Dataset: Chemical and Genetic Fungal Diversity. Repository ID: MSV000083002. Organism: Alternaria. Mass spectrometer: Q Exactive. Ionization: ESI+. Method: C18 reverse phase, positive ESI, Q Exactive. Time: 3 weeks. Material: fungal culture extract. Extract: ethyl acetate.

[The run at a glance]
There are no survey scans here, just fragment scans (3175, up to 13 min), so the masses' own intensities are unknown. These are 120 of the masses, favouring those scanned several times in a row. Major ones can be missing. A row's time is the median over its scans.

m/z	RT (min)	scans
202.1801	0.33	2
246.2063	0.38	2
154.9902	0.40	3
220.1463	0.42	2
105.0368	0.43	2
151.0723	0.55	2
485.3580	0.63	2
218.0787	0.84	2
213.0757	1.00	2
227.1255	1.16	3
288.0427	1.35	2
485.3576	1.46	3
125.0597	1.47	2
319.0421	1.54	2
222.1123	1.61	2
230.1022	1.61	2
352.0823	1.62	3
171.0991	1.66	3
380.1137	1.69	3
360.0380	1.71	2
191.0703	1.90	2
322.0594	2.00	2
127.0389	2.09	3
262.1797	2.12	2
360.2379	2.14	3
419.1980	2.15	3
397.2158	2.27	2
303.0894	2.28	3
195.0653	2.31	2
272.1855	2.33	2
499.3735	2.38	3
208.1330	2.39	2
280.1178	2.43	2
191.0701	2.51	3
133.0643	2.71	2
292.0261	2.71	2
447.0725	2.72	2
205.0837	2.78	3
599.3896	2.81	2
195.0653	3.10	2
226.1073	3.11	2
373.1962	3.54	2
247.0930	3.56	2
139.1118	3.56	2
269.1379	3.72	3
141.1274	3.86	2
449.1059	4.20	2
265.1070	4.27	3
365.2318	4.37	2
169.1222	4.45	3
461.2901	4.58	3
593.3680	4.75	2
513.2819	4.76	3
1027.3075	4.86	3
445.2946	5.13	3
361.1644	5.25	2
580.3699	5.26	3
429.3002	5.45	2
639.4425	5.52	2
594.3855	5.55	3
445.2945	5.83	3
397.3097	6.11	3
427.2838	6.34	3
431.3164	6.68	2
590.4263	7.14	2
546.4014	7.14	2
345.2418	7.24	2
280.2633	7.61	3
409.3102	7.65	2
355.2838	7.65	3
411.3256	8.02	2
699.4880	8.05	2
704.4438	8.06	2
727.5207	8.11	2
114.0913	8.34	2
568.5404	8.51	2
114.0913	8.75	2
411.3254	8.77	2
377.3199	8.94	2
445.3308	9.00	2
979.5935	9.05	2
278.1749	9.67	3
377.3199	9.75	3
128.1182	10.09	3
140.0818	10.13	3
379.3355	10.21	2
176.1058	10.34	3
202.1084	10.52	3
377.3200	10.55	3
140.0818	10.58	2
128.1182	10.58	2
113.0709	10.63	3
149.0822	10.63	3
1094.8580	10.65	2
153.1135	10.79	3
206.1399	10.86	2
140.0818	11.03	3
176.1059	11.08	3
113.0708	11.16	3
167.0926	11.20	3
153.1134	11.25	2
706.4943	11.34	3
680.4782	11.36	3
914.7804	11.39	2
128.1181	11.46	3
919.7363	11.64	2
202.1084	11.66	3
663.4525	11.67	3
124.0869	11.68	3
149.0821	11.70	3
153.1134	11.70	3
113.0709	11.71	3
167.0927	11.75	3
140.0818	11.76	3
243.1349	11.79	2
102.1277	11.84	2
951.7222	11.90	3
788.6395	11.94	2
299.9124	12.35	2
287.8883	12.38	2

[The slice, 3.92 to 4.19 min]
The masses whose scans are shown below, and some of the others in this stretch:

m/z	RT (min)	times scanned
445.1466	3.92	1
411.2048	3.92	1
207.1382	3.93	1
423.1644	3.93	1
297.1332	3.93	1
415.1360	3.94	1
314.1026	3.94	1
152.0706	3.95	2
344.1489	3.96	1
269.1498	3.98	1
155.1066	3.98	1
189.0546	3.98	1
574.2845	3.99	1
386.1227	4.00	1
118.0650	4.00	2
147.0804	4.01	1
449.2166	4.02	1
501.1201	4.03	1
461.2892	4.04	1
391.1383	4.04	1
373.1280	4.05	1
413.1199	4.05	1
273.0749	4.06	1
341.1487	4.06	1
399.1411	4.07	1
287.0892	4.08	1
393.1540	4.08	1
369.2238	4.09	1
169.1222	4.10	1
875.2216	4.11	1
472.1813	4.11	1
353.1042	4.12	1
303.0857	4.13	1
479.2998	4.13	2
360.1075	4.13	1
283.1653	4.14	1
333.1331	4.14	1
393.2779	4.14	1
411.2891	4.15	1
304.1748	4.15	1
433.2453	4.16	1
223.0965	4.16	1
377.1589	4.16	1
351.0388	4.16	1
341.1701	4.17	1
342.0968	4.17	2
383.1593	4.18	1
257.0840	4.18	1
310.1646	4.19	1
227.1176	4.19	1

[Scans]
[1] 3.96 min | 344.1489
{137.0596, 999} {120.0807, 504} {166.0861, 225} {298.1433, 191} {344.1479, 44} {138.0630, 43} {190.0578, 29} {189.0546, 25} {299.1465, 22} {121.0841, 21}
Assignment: Likely formula C19H21NO5 ([M+H]+, ion C19H22NO5+). Confidence 0.98. Likely class: Carboxylic acids and derivatives.
Assigned peaks:
- 120.0807 C8H10N+
- 137.0596 C8H9O2+
- 166.0861 C9H12NO2+ loss of C10H10O3
- 298.1433 C18H20NO3+ loss of CH2O2
- 344.1479 C19H22NO5+ precursor

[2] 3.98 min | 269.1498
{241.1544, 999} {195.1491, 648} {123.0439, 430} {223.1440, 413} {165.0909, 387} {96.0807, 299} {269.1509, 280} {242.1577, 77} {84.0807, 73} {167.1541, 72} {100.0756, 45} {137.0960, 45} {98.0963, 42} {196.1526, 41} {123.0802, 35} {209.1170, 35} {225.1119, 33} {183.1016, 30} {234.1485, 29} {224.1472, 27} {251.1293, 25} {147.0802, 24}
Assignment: Likely formula C13H20N2O4 ([M+H]+, ion C13H21N2O4+). Confidence 0.91.
Assigned peaks:
- 84.0807 C5H10N+ loss of C8H11NO4
- 96.0807 C6H10N+ loss of C7H11NO4
- 98.0963 C6H12N+ loss of C7H9NO4
- 100.0756 C5H10NO+ loss of C8H11NO3
- 123.0439 C7H7O2+ loss of C6H14N2O2
- 137.0960 C9H13O+ loss of C4H8N2O3
- 165.0909 C10H13O2+ loss of C3H8N2O2
- 167.1541 C10H19N2+ loss of C3H2O4
- 195.1491 C11H19N2O+ loss of C2H2O3
- 223.1440 C12H19N2O2+ loss of CH2O2
- 241.1544 C12H21N2O3+ loss of CO
- 269.1509 C13H21N2O4+ precursor
Candidates for C13H20N2O4 [M+H]+, with the chance of each:
- Gramipiperazine B, CCC(C)C1NC(=O)C2CCCC(C(=O)O)N2C1=O: 0.25
- CC(C)CC1NC(=O)C2CCCC(C(=O)O)N2C1=O (in silico): 0.03
- none of these: 0.72

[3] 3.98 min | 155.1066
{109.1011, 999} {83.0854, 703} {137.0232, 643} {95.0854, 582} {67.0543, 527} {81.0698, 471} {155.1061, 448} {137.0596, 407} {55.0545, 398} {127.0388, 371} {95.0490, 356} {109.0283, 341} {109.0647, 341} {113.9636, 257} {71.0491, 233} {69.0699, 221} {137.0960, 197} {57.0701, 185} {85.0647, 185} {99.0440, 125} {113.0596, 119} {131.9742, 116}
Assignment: Likely formula C9H14O2 ([M+H]+, ion C9H15O2+). Confidence 0.85.
Assigned peaks:
- 55.0545 C4H7+ loss of C5H8O2
- 57.0701 C4H9+ loss of C5H6O2
- 67.0543 C5H7+ loss of C4H8O2
- 69.0699 C5H9+ loss of C4H6O2
- 71.0491 C4H7O+ loss of C5H8O
- 81.0698 C6H9+ loss of C3H6O2
- 83.0854 C6H11+ loss of C3H4O2
- 85.0647 C5H9O+ loss of C4H6O
- 95.0490 C6H7O+ loss of C3H8O
- 95.0854 C7H11+ loss of C2H4O2
- 99.0440 C5H7O2+ loss of C4H8
- 109.0647 C7H9O+ loss of C2H6O
- 109.1011 C8H13+ loss of CH2O2
- 113.0596 C6H9O2+ loss of C3H6
- 137.0960 C9H13O+ loss of H2O
- 155.1061 C9H15O2+ precursor
Candidates for C9H14O2 [M+H]+, with the chance of each:
- 2-nonen-4-olide, CCCCCC1C=CC(=O)O1: 0.12
- none of these: 0.88

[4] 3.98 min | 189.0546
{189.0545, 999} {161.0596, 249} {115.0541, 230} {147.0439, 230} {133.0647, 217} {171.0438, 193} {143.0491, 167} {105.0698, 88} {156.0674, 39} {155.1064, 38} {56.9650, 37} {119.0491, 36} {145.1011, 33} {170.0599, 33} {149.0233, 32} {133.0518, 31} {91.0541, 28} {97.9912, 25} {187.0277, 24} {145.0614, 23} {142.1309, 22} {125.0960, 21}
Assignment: Ion formula C11H9O3+; adduct and structure open. Confidence 1.00.
Assigned peaks:
- 91.0541 C7H7+ loss of C4H2O3
- 105.0698 C8H9+ loss of C3O3
- 115.0541 C9H7+ loss of C2H2O3
- 119.0491 C8H7O+ loss of C3H2O2
- 133.0647 C9H9O+ loss of C2O2
- 143.0491 C10H7O+ loss of CH2O2
- 147.0439 C9H7O2+ loss of C2H2O
- 149.0233 C8H5O3+ loss of C3H4
- 161.0596 C10H9O2+ loss of CO
- 171.0438 C11H7O2+ loss of H2O
- 189.0545 C11H9O3+ precursor

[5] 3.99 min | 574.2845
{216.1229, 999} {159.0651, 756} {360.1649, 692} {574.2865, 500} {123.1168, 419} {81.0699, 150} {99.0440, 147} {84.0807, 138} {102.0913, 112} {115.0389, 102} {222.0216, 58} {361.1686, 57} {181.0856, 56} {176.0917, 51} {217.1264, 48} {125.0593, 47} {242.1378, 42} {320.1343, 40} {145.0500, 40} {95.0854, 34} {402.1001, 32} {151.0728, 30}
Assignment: Ion formula probably C27H44NO12+. Confidence 0.78.
Assigned peaks:
- 81.0699 C6H9+
- 84.0807 C5H10N+
- 99.0440 C5H7O2+
- 102.0913 C5H12NO+
- 115.0389 C5H7O3+
- 123.1168 C9H15+
- 125.0593 C7H9O2+
- 159.0651 C7H11O4+
- 176.0917 C7H14NO4+
- 181.0856 C10H13O3+
- 216.1229 C10H18NO4+
- 242.1378 C12H20NO4+
- 360.1649 C16H26NO8+
- 574.2865 C27H44NO12+ precursor

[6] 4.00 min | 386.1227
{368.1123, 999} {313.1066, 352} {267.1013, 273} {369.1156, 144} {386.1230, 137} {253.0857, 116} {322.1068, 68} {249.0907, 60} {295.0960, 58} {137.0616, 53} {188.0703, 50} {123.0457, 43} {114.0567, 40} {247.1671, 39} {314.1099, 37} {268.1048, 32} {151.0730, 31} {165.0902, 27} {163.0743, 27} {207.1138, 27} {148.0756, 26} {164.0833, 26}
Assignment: Ion formula probably C20H20NO7+. Confidence 0.61.
Assigned peaks:
- 188.0703 C11H10NO2+ loss of C9H10O5
- 249.0907 C17H13O2+ loss of C3H7NO5
- 253.0857 C16H13O3+ loss of C4H7NO4
- 267.1013 C17H15O3+ loss of C3H5NO4
- 295.0960 C18H15O4+ loss of C2H5NO3
- 313.1066 C18H17O5+ loss of C2H3NO2
- 322.1068 C19H16NO4+ loss of CH2O2 + H2O
- 368.1123 C20H18NO6+ loss of H2O
- 386.1230 C20H20NO7+ precursor

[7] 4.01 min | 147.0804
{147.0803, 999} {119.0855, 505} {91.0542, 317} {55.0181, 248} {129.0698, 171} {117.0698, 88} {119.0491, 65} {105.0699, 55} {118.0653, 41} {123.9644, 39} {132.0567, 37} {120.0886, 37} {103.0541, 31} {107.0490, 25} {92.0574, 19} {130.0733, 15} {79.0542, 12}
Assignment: Ion formula C10H11O+; adduct and structure open. Confidence 1.00.
Assigned peaks:
- 55.0181 C3H3O+ loss of C7H8
- 91.0542 C7H7+ loss of C3H4O
- 103.0541 C8H7+ loss of C2H4O
- 105.0699 C8H9+ loss of C2H2O
- 107.0490 C7H7O+ loss of C3H4
- 117.0698 C9H9+ loss of CH2O
- 119.0491 C8H7O+ loss of C2H4
- 119.0855 C9H11+ loss of CO
- 129.0698 C10H9+ loss of H2O
- 147.0803 C10H11O+ precursor

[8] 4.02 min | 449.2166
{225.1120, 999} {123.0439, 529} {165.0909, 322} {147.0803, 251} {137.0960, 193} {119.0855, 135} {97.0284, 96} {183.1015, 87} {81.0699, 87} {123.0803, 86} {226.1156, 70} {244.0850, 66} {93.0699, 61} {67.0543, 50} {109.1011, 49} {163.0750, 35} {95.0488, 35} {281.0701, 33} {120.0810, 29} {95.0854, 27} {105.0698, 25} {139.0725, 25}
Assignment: Ion formula C24H33O8+; adduct and structure open. Confidence 0.98.
Assigned peaks:
- 67.0543 C5H7+
- 81.0699 C6H9+
- 93.0699 C7H9+
- 97.0284 C5H5O2+
- 109.1011 C8H13+
- 119.0855 C9H11+
- 123.0439 C7H7O2+
- 123.0803 C8H11O+
- 137.0960 C9H13O+
- 147.0803 C10H11O+
- 165.0909 C10H13O2+
- 183.1015 C10H15O3+
- 225.1120 C12H17O4+

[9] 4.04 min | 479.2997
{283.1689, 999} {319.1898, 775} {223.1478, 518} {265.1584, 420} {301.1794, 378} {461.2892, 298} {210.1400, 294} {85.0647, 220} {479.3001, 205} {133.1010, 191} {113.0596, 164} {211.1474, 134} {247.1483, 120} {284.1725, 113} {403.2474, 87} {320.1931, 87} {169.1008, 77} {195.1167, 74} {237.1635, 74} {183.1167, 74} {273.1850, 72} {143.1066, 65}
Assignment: Likely formula C27H42O7 ([M+H]+, ion C27H43O7+). Confidence 0.99. Likely class: Steroids and steroid derivatives.
Assigned peaks:
- 85.0647 C5H9O+
- 113.0596 C6H9O2+
- 133.1010 C10H13+
- 143.1066 C8H15O2+
- 169.1008 C13H13+
- 183.1167 C14H15+
- 195.1167 C15H15+
- 210.1400 C16H18+•
- 211.1474 C16H19+
- 223.1478 C17H19+
- 237.1635 C18H21+
- 247.1483 C19H19+
- 273.1850 C18H25O2+
- 301.1794 C19H25O3+ loss of C8H18O4
- 319.1898 C19H27O4+ loss of C8H16O3
- 403.2474 C24H35O5+ loss of C3H8O2
- 461.2892 C27H41O6+ loss of H2O
- 479.3001 C27H43O7+ precursor

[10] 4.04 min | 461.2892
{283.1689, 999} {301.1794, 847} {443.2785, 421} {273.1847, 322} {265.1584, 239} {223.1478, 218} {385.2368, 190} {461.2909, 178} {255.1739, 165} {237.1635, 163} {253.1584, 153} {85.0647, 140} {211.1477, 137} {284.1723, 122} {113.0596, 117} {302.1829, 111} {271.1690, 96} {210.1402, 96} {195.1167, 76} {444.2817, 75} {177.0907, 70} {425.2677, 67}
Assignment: Ion formula C27H41O6+; adduct and structure open. Confidence 1.00.
Assigned peaks:
- 85.0647 C5H9O+
- 113.0596 C6H9O2+
- 177.0907 C11H13O2+
- 195.1167 C15H15+
- 211.1477 C16H19+
- 223.1478 C17H19+
- 237.1635 C18H21+
- 253.1584 C18H21O+
- 255.1739 C18H23O+
- 271.1690 C18H23O2+ loss of C9H18O4
- 273.1847 C18H25O2+ loss of C9H16O4
- 283.1689 C19H23O2+ loss of C8H18O4
- 301.1794 C19H25O3+ loss of C8H16O3
- 385.2368 C24H33O4+ loss of C3H8O2
- 425.2677 C27H37O4+ loss of 2 H2O
- 443.2785 C27H39O5+ loss of H2O
- 461.2909 C27H41O6+ precursor

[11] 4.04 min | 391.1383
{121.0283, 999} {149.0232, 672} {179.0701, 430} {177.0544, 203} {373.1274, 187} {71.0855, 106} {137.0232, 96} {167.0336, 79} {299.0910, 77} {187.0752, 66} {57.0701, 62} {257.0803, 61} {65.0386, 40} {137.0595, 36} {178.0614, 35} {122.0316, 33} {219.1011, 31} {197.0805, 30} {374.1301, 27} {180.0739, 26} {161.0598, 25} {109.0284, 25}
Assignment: Likely formula C20H22O8 ([M+H]+, ion C20H23O8+). Confidence 0.95.
Assigned peaks:
- 57.0701 C4H9+
- 65.0386 C5H5+
- 71.0855 C5H11+
- 121.0283 C7H5O2+
- 137.0232 C7H5O3+
- 149.0232 C8H5O3+
- 167.0336 C8H7O4+
- 177.0544 C10H9O3+
- 179.0701 C10H11O3+
- 187.0752 C12H11O2+
- 257.0803 C15H13O4+ loss of C5H10O4
- 299.0910 C17H15O5+ loss of C3H8O3
- 373.1274 C20H21O7+ loss of H2O

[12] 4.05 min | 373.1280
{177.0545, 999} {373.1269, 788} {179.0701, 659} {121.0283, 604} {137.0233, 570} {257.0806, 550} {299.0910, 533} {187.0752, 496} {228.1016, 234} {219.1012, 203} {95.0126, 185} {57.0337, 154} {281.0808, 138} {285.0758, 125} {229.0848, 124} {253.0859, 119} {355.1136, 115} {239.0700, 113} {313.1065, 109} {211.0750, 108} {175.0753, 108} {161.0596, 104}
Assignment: Elutes with scan 11, and together they fit one molecule, C20H22O8, as [M+H]+ there and [M+H-H2O]+ here. That would make the ion C20H21O7+.
Assigned peaks:
- 57.0337 C3H5O+
- 95.0126 C5H3O2+
- 121.0283 C7H5O2+
- 137.0233 C7H5O3+
- 161.0596 C10H9O2+
- 175.0753 C11H11O2+ loss of C9H10O5
- 177.0545 C10H9O3+ loss of C10H12O4
- 179.0701 C10H11O3+ loss of C10H10O4
- 187.0752 C12H11O2+ loss of C8H10O5
- 211.0750 C14H11O2+ loss of C6H10O5
- 219.1012 C13H15O3+ loss of C7H6O4
- 229.0848 C14H13O3+ loss of C6H8O4
- 239.0700 C15H11O3+ loss of C5H10O4
- 253.0859 C16H13O3+ loss of C4H8O4
- 257.0806 C15H13O4+ loss of C5H8O3
- 281.0808 C17H13O4+ loss of C3H8O3
- 285.0758 C16H13O5+ loss of C4H8O2
- 299.0910 C17H15O5+ loss of C3H6O2
- 313.1065 C18H17O5+ loss of C2H4O2
- 373.1269 C20H21O7+ precursor

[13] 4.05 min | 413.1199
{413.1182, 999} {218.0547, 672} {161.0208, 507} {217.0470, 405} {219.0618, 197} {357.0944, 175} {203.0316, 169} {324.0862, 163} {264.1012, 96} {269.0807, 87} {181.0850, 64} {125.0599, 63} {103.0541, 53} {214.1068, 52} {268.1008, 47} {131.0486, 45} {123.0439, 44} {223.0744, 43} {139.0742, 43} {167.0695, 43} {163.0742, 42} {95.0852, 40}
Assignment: Comes out with scan 11, and together they fit one molecule, C20H22O8, as [M+H]+ there and [M+Na]+ here. The ion is then C20H22NaO8+.
Assigned peaks:
- 95.0852 C7H11+
- 103.0541 C8H7+
- 123.0439 C7H7O2+
- 125.0599 C7H9O2+
- 131.0486 C9H7O+
- 161.0208 C7H6NaO3+
- 167.0695 C9H11O3+
- 181.0850 C10H13O3+
- 203.0316 C9H8NaO4+
- 217.0470 C10H10NaO4+ loss of C10H12O4
- 218.0547 C10H11NaO4+•
- 219.0618 C10H12NaO4+ loss of C10H10O4
- 223.0744 C15H11O2+ loss of C5H11NaO6
- 269.0807 C16H13O4+ loss of C4H9NaO4
- 357.0944 C17H18NaO7+ loss of C3H4O
- 413.1182 C20H22NaO8+ precursor

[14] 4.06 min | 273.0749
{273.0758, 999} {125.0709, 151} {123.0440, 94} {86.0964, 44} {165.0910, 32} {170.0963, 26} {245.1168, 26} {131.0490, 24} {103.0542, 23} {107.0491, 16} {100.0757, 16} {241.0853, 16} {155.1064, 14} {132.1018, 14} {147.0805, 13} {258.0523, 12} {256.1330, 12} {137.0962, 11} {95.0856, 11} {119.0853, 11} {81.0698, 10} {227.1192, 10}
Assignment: Fragments with one fitting formula: 165.0910 C10H13O2+, 137.0962 C9H13O+, 132.1018 C6H14NO2+, 125.0709 C6H9N2O+, 123.0440 C7H7O2+, 119.0853 C9H11+, 107.0491 C7H7O+, 103.0542 C8H7+, 100.0757 C5H10NO+, 95.0856 C7H11+, 86.0964 C5H12N+, 81.0698 C6H9+. Commonly read as 86.0964 (leucine or isoleucine immonium), though other structures fit. Formula: undetermined. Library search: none.

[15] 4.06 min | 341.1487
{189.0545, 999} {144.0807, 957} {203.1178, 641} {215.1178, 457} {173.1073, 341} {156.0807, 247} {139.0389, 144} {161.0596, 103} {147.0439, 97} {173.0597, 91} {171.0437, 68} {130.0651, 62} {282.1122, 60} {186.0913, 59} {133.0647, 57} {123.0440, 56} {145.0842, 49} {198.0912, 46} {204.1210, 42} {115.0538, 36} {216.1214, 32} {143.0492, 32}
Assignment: Likely formula C19H20N2O4 ([M+H]+, ion C19H21N2O4+). Confidence 0.97.
Assigned peaks:
- 123.0440 C7H7O2+
- 130.0651 C9H8N+
- 133.0647 C9H9O+
- 139.0389 C7H7O3+
- 144.0807 C10H10N+ loss of C9H11NO4
- 147.0439 C9H7O2+ loss of C10H14N2O2
- 156.0807 C11H10N+ loss of C8H11NO4
- 161.0596 C10H9O2+ loss of C9H12N2O2
- 171.0437 C11H7O2+ loss of C8H14N2O2
- 173.0597 C11H9O2+ loss of C8H12N2O2
- 173.1073 C11H13N2+ loss of C8H8O4
- 186.0913 C12H12NO+ loss of C7H9NO3
- 189.0545 C11H9O3+ loss of C8H12N2O
- 198.0912 C13H12NO+ loss of C6H9NO3
- 203.1178 C12H15N2O+ loss of C7H6O3
- 215.1178 C13H15N2O+ loss of C6H6O3
- 282.1122 C17H16NO3+ loss of C2H5NO

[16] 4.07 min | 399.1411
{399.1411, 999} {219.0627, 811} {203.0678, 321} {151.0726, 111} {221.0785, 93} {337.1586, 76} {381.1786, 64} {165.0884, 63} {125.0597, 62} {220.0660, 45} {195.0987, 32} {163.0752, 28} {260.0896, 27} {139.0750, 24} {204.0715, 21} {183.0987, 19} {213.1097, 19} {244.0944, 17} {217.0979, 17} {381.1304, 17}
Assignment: Likely formula C20H24O7 ([M+Na]+, ion C20H24NaO7+). Confidence 0.73.
Assigned peaks:
- 125.0597 C7H9O2+
- 151.0726 C7H12NaO2+
- 165.0884 C8H14NaO2+
- 203.0678 C10H12NaO3+ loss of C10H12O4
- 219.0627 C10H12NaO4+ loss of C10H12O3
- 221.0785 C10H14NaO4+ loss of C10H10O3
- 399.1411 C20H24NaO7+ precursor

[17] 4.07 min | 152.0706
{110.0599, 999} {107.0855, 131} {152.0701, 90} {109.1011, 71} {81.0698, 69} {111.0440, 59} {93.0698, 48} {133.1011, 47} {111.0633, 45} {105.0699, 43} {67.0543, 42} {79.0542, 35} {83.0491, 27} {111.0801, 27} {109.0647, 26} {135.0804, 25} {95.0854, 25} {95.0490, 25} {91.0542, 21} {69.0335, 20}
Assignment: Tentatively Acetaminophen, CC(=O)Nc1ccc(O)cc1 (C8H9NO2, [M+H]+). Confidence 0.50.
Assigned peaks:
- 67.0543 C5H7+ loss of C3H3NO2
- 81.0698 C6H9+ loss of C2HNO2
- 93.0698 C7H9+ loss of CHNO2
- 110.0599 C6H8NO+ loss of C2H2O
- 111.0440 C6H7O2+ loss of C2H3N
- 152.0701 C8H10NO2+ precursor
Candidates for C8H9NO2 [M+H]+, with the chance of each:
- Acetaminophen, CC(=O)Nc1ccc(O)cc1: 0.50
- 3-Acetamidophenol, CC(=O)Nc1cccc(O)c1: 0.13
- N-(6-oxocyclohexa-1,4-dien-1-yl)acetamide, CC(=O)NC1=CCC=CC1=O: 0.03
- none of these: 0.34

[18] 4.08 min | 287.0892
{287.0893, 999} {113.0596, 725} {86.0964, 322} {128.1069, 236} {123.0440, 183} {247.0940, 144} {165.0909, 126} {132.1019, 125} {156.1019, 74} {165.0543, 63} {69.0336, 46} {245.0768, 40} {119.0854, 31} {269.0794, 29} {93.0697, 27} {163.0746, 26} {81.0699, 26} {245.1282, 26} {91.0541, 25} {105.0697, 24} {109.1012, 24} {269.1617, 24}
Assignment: Fragments with one fitting formula: 165.0909 C10H13O2+, 156.1019 C8H14NO2+, 132.1019 C6H14NO2+, 128.1069 C7H14NO+, 123.0440 C7H7O2+, 113.0596 C6H9O2+, 86.0964 C5H12N+, 69.0336 C4H5O+. Commonly read as 86.0964 (leucine or isoleucine immonium), though other structures fit. Formula: undetermined. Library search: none.

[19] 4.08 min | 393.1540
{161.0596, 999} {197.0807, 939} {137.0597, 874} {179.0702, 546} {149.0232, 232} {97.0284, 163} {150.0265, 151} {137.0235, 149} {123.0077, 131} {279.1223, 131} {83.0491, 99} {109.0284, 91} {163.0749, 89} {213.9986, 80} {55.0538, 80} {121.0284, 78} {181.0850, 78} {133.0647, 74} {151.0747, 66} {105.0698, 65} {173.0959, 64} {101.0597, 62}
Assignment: Ion formula C20H25O8+; adduct and structure open. Confidence 0.99.
Assigned peaks:
- 55.0538 C4H7+
- 83.0491 C5H7O+
- 97.0284 C5H5O2+
- 101.0597 C5H9O2+
- 105.0698 C8H9+
- 109.0284 C6H5O2+
- 121.0284 C7H5O2+
- 133.0647 C9H9O+
- 137.0235 C7H5O3+
- 137.0597 C8H9O2+
- 149.0232 C8H5O3+
- 151.0747 C9H11O2+
- 161.0596 C10H9O2+
- 163.0749 C10H11O2+
- 173.0959 C12H13O+
- 179.0702 C10H11O3+
- 181.0850 C10H13O3+
- 197.0807 C10H13O4+ loss of C10H12O4
- 279.1223 C15H19O5+ loss of C5H6O3

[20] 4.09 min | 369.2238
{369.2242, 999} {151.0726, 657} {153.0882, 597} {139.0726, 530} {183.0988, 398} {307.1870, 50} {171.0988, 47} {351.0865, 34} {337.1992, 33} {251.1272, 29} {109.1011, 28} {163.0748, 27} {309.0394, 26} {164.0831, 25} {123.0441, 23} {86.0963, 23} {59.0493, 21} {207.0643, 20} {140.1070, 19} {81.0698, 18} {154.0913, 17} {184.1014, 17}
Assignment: Ion formula probably C18H34NaO6+. Another ion of the same compound would help confirm this. Confidence 0.52.
Assigned peaks:
- 109.1011 C8H13+
- 139.0726 C6H12NaO2+
- 151.0726 C7H12NaO2+
- 153.0882 C7H14NaO2+
- 163.0748 C10H11O2+
- 171.0988 C7H16NaO3+ loss of C11H18O3
- 183.0988 C8H16NaO3+ loss of C10H18O3
- 307.1870 C16H28NaO4+ loss of C2H6O2
- 337.1992 C17H30NaO5+ loss of CH4O
- 369.2242 C18H34NaO6+ precursor

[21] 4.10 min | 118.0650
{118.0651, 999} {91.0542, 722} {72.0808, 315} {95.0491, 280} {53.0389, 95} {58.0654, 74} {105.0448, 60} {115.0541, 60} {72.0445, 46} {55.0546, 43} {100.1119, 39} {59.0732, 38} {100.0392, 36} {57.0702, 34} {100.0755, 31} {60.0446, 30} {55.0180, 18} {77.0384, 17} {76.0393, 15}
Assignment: Ion formula probably C8H8N+. Confidence 0.75.
Assigned peaks:
- 53.0389 C4H5+ loss of C4H3N
- 91.0542 C7H7+ loss of HCN
- 118.0651 C8H8N+ precursor

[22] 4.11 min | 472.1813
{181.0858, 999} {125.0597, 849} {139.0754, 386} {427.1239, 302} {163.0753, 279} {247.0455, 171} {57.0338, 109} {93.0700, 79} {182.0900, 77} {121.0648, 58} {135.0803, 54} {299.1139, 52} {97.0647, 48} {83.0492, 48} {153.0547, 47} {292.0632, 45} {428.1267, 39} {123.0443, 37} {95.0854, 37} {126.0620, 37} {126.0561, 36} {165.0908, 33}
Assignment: Losses from the precursor: C2H7N to 427.1239. Fragments with one fitting formula: 139.0754 C8H11O2+, 135.0803 C9H11O+, 125.0597 C7H9O2+, 121.0648 C8H9O+, 93.0700 C7H9+, 57.0338 C3H5O+. Formula: undetermined. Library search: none.

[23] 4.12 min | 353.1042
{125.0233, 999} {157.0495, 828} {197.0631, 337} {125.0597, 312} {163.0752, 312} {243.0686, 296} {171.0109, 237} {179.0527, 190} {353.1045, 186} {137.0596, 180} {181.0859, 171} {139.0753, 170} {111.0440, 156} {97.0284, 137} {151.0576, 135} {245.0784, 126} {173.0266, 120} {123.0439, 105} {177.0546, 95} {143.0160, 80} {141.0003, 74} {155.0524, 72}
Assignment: Ion formula probably C17H21O6S+. Confidence 0.59.
Assigned peaks:
- 97.0284 C5H5O2+
- 111.0440 C6H7O2+
- 123.0439 C7H7O2+
- 125.0233 C6H5O3+
- 125.0597 C7H9O2+
- 137.0596 C8H9O2+
- 139.0753 C8H11O2+
- 141.0003 C6H5O2S+
- 143.0160 C6H7O2S+
- 151.0576 C9H11S+
- 155.0524 C8H11OS+ loss of C9H10O5
- 157.0495 C7H9O4+ loss of C10H12O2S
- 163.0752 C10H11O2+ loss of C7H10O4S
- 171.0109 C7H7O3S+ loss of C10H14O3
- 173.0266 C7H9O3S+ loss of C10H12O3
- 177.0546 C10H9O3+ loss of C7H12O3S
- 179.0527 C10H11OS+ loss of C7H10O5
- 181.0859 C10H13O3+ loss of C7H8O3S
- 197.0631 C10H13O2S+ loss of C7H8O4
- 243.0686 C11H15O4S+ loss of C6H6O2
- 353.1045 C17H21O6S+ precursor

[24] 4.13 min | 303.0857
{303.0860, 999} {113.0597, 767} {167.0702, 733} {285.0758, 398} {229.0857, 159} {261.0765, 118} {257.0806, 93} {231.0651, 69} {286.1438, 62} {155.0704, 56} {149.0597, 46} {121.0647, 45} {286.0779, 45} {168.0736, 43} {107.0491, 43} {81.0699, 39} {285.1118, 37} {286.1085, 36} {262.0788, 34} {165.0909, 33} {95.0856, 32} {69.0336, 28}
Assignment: Likely formula C16H14O6 ([M+H]+, ion C16H15O6+). Confidence 0.86.
Assigned peaks:
- 81.0699 C6H9+
- 107.0491 C7H7O+ loss of C9H8O5
- 113.0597 C6H9O2+ loss of C10H6O4
- 121.0647 C8H9O+ loss of C8H6O5
- 149.0597 C9H9O2+ loss of C7H6O4
- 155.0704 C8H11O3+ loss of C8H4O3
- 167.0702 C9H11O3+ loss of C7H4O3
- 229.0857 C14H13O3+ loss of C2H2O3
- 231.0651 C13H11O4+ loss of C3H4O2
- 257.0806 C15H13O4+ loss of CH2O2
- 261.0765 C14H13O5+ loss of C2H2O
- 285.0758 C16H13O5+ loss of H2O
- 303.0860 C16H15O6+ precursor

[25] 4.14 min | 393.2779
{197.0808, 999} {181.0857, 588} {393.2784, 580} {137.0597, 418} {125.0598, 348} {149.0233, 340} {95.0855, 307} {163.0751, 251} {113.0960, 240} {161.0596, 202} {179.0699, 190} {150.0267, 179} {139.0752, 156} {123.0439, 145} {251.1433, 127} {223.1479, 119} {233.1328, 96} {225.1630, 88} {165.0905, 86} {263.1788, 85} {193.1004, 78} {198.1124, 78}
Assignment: Ion formula probably C27H37O2+. Another ion of the same compound would help confirm this. Confidence 0.89.
Assigned peaks:
- 95.0855 C7H11+
- 113.0960 C7H13O+
- 123.0439 C7H7O2+
- 125.0598 C7H9O2+
- 137.0597 C8H9O2+
- 139.0752 C8H11O2+
- 161.0596 C10H9O2+
- 163.0751 C10H11O2+
- 165.0905 C10H13O2+
- 193.1004 C15H13+
- 223.1479 C17H19+ loss of C10H18O2
- 225.1630 C17H21+ loss of C10H16O2
- 233.1328 C18H17+ loss of C9H20O2
- 251.1433 C18H19O+ loss of C9H18O
- 263.1788 C20H23+ loss of C7H14O2
- 393.2784 C27H37O2+ precursor

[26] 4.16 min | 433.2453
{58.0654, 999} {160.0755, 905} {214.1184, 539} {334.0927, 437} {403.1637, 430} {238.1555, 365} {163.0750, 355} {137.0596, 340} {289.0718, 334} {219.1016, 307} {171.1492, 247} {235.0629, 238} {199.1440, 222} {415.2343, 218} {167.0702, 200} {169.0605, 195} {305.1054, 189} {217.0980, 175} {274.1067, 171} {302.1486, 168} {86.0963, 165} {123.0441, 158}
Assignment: Ion formula probably C22H33N4O5+. A better scan would help confirm this. Confidence 0.71.
Assigned peaks:
- 58.0654 C3H8N+
- 86.0963 C5H12N+
- 123.0441 C7H7O2+
- 137.0596 C8H9O2+
- 160.0755 C10H10NO+
- 163.0750 C10H11O2+
- 167.0702 C9H11O3+
- 169.0605 C7H9N2O3+
- 171.1492 C9H19N2O+
- 199.1440 C10H19N2O2+
- 214.1184 C9H16N3O3+
- 219.1016 C13H15O3+
- 235.0629 C15H9NO2+•
- 238.1555 C12H20N3O2+ loss of C10H13NO3
- 274.1067 C15H16NO4+ loss of C7H17N3O
- 415.2343 C22H31N4O4+ loss of H2O
Candidates for C22H32N4O5 [M+H]+, with the chance of each:
- CC(C)CC1NC(=O)C(C)N(C)C(=O)CNC(=O)C(C(O)c2ccccc2)N(C)C1=O: 0.14
- none of these: 0.86

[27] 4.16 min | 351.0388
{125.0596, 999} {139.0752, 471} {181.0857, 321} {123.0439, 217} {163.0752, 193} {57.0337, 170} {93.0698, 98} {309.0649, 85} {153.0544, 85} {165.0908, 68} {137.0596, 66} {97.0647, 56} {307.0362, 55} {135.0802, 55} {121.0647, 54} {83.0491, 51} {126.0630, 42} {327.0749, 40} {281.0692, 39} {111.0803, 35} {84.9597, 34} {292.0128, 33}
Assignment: Fragments with one fitting formula: 153.0544 C8H9O3+, 139.0752 C8H11O2+, 137.0596 C8H9O2+, 135.0802 C9H11O+, 125.0596 C7H9O2+, 123.0439 C7H7O2+, 121.0647 C8H9O+, 97.0647 C6H9O+, 93.0698 C7H9+, 83.0491 C5H7O+, 57.0337 C3H5O+. Tentative formulas, best first: C12H17O8P2+, score 0.31. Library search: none.

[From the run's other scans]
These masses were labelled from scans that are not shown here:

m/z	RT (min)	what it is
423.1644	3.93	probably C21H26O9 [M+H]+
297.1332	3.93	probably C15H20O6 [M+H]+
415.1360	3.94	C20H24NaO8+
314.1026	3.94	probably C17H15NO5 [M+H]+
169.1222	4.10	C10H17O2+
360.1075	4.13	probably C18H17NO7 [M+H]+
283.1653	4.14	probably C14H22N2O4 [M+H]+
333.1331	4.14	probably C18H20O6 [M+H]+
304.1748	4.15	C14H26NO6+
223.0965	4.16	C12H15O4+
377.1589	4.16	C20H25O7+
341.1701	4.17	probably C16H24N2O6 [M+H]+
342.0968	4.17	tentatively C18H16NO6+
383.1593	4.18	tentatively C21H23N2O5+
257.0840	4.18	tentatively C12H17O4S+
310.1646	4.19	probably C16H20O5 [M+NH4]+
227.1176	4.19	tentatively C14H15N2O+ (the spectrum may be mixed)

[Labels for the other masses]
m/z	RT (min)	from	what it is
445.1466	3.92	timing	probably [M+Na]+ of the molecule that gives 423.1644 (C21H26O9)
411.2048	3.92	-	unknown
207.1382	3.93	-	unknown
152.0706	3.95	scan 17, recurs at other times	tentatively Acetaminophen, C8H9NO2 [M+H]+ (perhaps background, or a peak's tail)
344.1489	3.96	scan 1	probably C19H21NO5 [M+H]+
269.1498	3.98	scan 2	probably C13H20N2O4 [M+H]+
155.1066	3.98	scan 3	probably C9H14O2 [M+H]+
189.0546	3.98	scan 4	C11H9O3+
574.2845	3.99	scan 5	tentatively C27H44NO12+
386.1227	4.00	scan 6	tentatively C20H20NO7+
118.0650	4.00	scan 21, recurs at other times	tentatively C8H8N+ (perhaps background, or a peak's tail)
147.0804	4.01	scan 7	C10H11O+
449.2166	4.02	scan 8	C24H33O8+
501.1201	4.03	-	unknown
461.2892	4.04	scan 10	C27H41O6+
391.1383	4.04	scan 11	probably C20H22O8 [M+H]+
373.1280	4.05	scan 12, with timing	probably [M+H-H2O]+ of the molecule that gives 391.1383 (C20H22O8)
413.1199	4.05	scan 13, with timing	probably [M+Na]+ of the molecule that gives 391.1383 (C20H22O8)
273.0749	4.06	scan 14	unknown
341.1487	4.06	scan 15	probably C19H20N2O4 [M+H]+
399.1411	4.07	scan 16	probably C20H24O7 [M+Na]+
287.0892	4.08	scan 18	unknown
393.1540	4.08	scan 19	C20H25O8+
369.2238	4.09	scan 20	tentatively C18H34NaO6+
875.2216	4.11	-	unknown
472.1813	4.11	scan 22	unknown
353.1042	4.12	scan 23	tentatively C17H21O6S+
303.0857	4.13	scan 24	probably C16H14O6 [M+H]+
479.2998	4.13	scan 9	probably C27H42O7 [M+H]+
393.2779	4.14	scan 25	tentatively C27H37O2+
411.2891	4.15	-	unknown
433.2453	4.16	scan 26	tentatively C22H33N4O5+
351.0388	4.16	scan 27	unknown

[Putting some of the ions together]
- At 3.93 min, 2 masses probably come from one molecule, C21H26O9: 423.1644 [M+H]+ and 445.1466 [M+Na]+.
- At 4.04 min, 3 masses probably come from one molecule, C20H22O8: 391.1383 [M+H]+, 413.1199 [M+Na]+ and 373.1280 [M+H-H2O]+.